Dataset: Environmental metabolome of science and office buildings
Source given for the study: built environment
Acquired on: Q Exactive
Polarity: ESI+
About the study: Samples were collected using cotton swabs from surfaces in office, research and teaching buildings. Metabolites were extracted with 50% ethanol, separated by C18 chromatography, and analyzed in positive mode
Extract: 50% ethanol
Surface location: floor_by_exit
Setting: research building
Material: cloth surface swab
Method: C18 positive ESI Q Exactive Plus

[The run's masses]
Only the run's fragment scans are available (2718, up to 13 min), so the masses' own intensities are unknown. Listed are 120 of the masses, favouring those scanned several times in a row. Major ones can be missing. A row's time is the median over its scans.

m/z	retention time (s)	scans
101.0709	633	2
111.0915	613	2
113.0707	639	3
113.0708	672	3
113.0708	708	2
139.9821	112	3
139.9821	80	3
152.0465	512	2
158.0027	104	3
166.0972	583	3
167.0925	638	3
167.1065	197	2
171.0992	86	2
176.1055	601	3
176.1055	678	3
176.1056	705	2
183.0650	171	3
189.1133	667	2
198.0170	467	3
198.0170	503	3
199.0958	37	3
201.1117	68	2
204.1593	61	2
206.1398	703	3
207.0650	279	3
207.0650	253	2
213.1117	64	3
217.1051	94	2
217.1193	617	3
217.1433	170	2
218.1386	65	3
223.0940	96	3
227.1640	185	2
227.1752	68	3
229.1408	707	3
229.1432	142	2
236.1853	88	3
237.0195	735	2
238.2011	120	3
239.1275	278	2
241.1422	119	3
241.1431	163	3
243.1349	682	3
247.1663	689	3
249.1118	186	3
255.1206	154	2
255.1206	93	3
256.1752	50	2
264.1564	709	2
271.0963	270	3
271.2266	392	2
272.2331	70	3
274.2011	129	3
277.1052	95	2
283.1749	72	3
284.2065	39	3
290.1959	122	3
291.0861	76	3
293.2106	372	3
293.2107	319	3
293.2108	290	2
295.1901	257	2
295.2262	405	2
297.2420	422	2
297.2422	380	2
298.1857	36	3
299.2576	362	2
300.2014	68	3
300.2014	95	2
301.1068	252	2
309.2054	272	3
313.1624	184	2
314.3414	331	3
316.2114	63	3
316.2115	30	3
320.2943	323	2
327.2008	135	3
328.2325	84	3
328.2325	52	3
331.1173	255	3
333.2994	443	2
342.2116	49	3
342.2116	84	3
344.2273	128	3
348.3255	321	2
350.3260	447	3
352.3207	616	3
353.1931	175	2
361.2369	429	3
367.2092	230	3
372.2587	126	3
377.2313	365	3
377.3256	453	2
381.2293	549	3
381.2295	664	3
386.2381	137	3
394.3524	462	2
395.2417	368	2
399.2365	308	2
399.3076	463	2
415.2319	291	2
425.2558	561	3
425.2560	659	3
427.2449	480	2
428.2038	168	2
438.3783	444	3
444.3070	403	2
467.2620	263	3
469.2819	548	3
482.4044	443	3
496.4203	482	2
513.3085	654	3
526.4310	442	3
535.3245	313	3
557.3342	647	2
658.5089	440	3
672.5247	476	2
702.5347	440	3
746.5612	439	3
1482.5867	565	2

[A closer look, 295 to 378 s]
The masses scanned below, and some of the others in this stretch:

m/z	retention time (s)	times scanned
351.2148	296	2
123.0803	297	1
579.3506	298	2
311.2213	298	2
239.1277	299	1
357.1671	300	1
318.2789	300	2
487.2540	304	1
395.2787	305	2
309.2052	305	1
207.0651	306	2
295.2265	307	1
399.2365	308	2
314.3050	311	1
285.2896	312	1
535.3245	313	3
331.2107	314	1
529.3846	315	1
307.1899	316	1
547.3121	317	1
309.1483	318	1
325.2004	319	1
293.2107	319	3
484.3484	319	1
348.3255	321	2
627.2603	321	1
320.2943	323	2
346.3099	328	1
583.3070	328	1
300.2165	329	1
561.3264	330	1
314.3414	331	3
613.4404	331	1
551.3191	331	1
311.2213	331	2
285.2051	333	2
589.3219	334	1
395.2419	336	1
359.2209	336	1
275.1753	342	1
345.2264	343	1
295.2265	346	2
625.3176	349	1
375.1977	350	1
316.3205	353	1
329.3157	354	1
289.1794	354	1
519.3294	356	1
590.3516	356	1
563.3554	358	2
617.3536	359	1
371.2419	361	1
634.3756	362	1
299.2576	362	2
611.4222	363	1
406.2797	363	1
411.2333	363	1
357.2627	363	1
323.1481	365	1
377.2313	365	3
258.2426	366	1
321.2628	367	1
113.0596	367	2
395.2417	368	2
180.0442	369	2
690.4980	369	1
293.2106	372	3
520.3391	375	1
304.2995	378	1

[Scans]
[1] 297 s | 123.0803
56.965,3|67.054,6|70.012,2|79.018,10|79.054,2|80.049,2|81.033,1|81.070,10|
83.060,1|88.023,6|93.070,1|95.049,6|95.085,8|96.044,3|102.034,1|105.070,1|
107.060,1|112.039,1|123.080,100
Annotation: Neutral losses: H2O to 105.070, CO to 95.085, C2H4 to 95.049, C2H2O to 81.070. Likely formula C8H10O ([M+H]+, ion C8H11O+).

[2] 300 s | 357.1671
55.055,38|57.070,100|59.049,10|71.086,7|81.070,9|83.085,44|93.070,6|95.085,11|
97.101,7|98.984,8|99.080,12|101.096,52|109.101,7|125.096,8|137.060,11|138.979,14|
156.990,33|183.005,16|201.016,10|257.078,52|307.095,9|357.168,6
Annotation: Likely formula C14H29O8P ([M+H]+, ion C14H30O8P+).
Candidates for C14H29O8P [M+H]+, with the chance of each: CCCCOCCOP(=O)(OCCOCCCC)OCC(=O)O (in silico): 0.15; not listed: 0.85

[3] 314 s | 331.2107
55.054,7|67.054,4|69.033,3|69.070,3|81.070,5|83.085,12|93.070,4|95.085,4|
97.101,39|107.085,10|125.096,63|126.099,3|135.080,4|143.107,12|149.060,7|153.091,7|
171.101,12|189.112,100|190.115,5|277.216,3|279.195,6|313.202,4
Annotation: Level 3: related to MG 9:1;O2, with +C5H8 (+68.0626 Da). (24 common, 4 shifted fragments) Ion C17H31O6+, neutral C17H30O6. The link is tentative.

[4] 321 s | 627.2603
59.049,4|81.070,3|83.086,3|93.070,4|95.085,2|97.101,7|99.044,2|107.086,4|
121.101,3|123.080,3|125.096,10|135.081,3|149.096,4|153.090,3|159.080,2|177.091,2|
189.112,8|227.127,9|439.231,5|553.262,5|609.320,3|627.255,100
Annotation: By mass alone: 149.096 C10H13O+, 125.096 C8H13O+, 107.086 C8H11+, 97.101 C7H13+, 59.049 C3H7O+.

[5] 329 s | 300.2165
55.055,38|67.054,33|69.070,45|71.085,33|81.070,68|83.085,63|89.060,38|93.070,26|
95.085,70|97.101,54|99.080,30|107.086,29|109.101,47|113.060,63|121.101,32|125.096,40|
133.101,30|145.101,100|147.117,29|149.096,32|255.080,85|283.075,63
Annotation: Likely formula C16H26O4 ([M+NH4]+, ion C16H30NO4+).

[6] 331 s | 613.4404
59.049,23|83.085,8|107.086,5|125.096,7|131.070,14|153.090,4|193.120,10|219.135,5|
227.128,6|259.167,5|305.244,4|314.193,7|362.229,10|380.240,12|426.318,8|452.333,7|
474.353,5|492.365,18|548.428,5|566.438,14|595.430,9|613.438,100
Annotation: Neutral losses: H2O to 595.430. By mass alone: 131.070 C6H11O3+, 125.096 C8H13O+, 107.086 C8H11+, 83.085 C6H11+, 59.049 C3H7O+.

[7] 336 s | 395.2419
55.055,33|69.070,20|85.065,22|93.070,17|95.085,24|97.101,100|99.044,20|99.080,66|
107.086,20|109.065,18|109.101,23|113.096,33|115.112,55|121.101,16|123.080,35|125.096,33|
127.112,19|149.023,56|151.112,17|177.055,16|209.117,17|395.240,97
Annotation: Ion formula probably C22H35O6+.

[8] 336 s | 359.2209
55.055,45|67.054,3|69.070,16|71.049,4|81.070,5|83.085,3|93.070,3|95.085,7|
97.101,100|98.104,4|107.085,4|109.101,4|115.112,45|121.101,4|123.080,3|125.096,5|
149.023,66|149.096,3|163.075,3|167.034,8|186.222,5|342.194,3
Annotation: Composition C22H31O4+; not identified further. Likely class: Benzene and substituted derivatives.

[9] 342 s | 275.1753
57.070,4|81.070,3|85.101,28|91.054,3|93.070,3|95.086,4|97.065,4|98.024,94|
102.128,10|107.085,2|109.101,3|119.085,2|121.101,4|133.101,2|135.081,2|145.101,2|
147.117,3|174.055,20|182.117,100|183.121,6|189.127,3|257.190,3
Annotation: Likely formula C16H22N2O2 ([M+H]+, ion C16H23N2O2+). Likely class: Benzene and substituted derivatives.

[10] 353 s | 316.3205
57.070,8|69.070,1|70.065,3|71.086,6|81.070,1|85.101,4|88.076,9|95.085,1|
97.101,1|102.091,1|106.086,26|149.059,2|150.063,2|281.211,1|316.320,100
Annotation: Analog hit: 2,2'-(Tetradecylimino)diethanol | CCCCCCCCCCCCCCN(CCO)CCO | [M+H]+ | delta +14.0157 | +CH2. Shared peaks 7, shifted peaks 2. Ion C19H42NO2+, neutral C19H41NO2. Treat the relationship as a lead only.

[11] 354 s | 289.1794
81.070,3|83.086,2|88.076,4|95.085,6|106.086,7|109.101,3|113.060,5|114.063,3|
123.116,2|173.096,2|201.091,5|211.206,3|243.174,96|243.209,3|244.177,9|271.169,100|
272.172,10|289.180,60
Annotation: Likely formula C18H24O3 ([M+H]+, ion C18H25O3+).

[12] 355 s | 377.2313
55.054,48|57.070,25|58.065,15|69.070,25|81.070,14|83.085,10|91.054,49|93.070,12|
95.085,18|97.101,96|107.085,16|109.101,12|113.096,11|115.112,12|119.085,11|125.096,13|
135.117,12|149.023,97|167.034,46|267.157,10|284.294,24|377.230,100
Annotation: Composition C22H33O5+; not identified further.

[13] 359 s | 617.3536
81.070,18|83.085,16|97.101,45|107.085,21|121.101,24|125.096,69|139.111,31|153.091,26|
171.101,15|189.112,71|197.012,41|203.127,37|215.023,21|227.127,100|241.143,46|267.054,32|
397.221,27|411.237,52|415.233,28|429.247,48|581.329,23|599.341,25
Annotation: Ion formula probably C31H53O12+.

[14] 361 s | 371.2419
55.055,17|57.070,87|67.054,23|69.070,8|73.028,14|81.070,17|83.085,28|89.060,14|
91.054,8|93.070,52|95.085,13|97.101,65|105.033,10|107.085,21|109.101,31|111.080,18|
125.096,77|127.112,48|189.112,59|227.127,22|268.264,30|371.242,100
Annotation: Ion formula probably C20H35O6+.

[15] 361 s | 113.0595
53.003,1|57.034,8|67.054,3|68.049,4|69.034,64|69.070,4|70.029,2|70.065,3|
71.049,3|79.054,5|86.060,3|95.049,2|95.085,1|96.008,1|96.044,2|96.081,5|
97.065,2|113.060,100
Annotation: [M+H-H2O]+ of C6H10O3; best candidate, uncertain: (Hydroxyethyl)methacrylate, C=C(C)C(=O)OCCO.
Candidates for C6H10O3 [M+H-H2O]+, with the chance of each: (Hydroxyethyl)methacrylate, C=C(C)C(=O)OCCO: 0.66; not listed: 0.34

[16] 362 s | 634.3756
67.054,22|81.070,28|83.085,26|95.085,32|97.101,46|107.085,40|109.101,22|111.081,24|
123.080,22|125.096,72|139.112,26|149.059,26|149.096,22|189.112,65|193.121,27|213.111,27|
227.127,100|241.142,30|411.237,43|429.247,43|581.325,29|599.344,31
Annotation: Ion formula probably C31H56NO12+.

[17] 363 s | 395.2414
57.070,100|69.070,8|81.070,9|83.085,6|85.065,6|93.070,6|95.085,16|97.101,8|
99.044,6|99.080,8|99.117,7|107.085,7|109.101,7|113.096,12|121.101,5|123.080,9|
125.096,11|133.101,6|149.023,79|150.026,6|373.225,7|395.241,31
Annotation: By mass alone: 125.096 C8H13O+, 123.080 C8H11O+, 113.096 C7H13O+, 95.085 C7H11+, 57.070 C4H9+. Formula candidates: C22H35O6+ 0.40.

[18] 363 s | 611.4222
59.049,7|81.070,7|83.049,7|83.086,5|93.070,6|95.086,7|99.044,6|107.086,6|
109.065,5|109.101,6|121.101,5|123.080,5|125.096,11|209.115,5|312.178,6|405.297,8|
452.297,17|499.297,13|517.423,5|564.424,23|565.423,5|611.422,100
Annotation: By mass alone: 125.096 C8H13O+, 95.086 C7H11+, 83.049 C5H7O+, 81.070 C6H9+, 59.049 C3H7O+.

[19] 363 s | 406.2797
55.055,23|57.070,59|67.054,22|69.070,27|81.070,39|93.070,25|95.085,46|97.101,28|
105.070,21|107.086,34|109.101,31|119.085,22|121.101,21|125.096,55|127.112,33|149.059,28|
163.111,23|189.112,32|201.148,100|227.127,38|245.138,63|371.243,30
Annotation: Neutral losses: H2O + NH3 to 371.243. Likely formula C20H36O7 ([M+NH4]+, ion C20H40NO7+). Another ion of the same compound would help confirm this.

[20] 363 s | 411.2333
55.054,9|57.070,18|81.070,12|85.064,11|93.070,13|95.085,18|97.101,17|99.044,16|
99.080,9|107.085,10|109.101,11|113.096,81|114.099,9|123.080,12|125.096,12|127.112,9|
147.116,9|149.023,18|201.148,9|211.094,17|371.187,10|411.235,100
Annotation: Likely formula C20H36O7 ([M+Na]+, ion C20H36NaO7+). This scan alone may not settle the call.

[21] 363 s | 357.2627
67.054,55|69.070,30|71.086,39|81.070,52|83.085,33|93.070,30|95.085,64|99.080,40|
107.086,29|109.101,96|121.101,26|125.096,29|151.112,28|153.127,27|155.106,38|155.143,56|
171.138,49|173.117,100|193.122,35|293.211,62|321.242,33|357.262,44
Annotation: Neutral losses: 2 H2O to 321.242. Ion formula probably C20H37O5+.

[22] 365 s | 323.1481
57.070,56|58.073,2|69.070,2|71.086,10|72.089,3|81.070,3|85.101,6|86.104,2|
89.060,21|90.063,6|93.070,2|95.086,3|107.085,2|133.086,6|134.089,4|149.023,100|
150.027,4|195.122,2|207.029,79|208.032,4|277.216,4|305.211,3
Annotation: Likely formula C17H22O6 ([M+H]+, ion C17H23O6+). Likely class: Benzene and substituted derivatives.

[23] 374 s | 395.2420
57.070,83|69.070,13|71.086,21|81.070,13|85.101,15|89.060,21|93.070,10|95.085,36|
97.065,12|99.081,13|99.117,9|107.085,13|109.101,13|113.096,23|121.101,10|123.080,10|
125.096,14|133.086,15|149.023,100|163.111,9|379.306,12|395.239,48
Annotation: Ion formula probably C22H35O6+. This spectrum alone may not be enough to confirm it.

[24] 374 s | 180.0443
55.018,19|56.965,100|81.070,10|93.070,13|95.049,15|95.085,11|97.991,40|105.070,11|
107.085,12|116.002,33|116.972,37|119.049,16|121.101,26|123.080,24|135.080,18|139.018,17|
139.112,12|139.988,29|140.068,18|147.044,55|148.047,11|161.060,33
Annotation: By mass alone: 105.070 C8H9+, 55.018 C3H3O+.

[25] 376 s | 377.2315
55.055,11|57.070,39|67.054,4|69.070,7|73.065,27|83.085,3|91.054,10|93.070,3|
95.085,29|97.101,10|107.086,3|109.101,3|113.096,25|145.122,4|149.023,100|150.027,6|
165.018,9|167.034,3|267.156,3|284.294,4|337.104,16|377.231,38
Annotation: By mass alone: 113.096 C7H13O+, 95.085 C7H11+, 73.065 C4H9O+, 57.070 C4H9+, 55.055 C4H7+. Formula candidates: C22H33O5+ 0.70.

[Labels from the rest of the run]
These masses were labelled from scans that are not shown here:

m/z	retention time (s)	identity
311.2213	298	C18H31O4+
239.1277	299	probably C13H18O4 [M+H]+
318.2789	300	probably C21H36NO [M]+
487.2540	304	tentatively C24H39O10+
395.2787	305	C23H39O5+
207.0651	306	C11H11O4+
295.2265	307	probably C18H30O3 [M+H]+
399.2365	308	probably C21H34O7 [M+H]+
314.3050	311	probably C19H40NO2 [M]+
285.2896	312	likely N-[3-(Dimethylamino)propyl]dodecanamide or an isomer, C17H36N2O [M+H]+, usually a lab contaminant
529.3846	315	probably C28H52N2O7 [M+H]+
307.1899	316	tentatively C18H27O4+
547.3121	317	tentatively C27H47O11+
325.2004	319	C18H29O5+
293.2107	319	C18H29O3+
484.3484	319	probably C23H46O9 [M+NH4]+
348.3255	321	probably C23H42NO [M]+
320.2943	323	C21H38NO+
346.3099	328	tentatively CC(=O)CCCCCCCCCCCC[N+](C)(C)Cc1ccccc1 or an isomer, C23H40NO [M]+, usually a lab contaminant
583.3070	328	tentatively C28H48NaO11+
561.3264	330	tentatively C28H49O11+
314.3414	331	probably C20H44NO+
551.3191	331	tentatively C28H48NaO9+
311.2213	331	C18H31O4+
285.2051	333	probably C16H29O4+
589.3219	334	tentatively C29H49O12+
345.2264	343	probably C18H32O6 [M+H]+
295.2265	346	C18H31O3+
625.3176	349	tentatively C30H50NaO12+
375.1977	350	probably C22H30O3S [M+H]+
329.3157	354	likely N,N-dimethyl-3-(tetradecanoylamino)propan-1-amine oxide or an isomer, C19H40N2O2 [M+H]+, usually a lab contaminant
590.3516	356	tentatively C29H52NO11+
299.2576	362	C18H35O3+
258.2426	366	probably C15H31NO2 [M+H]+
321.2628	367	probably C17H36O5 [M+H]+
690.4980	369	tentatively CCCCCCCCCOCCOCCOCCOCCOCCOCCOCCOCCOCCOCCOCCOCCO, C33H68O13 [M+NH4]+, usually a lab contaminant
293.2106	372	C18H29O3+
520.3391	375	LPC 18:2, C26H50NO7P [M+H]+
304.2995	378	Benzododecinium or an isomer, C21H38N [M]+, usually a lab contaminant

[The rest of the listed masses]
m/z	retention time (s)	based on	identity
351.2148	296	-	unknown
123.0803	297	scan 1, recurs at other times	probably C8H10O [M+H]+ (perhaps background, or a peak's tail)
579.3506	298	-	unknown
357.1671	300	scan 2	probably C14H29O8P [M+H]+
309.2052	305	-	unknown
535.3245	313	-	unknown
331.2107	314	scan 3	C17H31O6+
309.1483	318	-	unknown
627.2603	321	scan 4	unknown
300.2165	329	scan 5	probably C16H26O4 [M+NH4]+
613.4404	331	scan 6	unknown
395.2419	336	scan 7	tentatively C22H35O6+
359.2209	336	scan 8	C22H31O4+
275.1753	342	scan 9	probably C16H22N2O2 [M+H]+
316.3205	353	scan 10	probably C19H41NO2 [M+H]+
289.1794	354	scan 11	probably C18H24O3 [M+H]+
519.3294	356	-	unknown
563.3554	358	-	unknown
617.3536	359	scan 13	tentatively C31H53O12+
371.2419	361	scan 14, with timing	probably [M+H-H2O]+ of the molecule that gives 406.2797 (C20H36O7)
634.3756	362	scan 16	tentatively C31H56NO12+
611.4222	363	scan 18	unknown
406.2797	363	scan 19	probably C20H36O7 [M+NH4]+
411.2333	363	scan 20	probably C20H36O7 [M+Na]+
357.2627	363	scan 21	tentatively C20H37O5+
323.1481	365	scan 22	probably C17H22O6 [M+H]+
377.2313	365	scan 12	C22H33O5+
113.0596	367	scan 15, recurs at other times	tentatively (Hydroxyethyl)methacrylate, C6H10O3 [M+H-H2O]+, usually a lab contaminant (perhaps background, or a peak's tail)
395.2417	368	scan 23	tentatively C22H35O6+
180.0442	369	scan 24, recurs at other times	unknown (perhaps background, or a peak's tail)

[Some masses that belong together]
- At 363 s, 2 masses probably come from one molecule, C20H36O7: 406.2797 [M+NH4]+ and 371.2419 [M+H-H2O]+.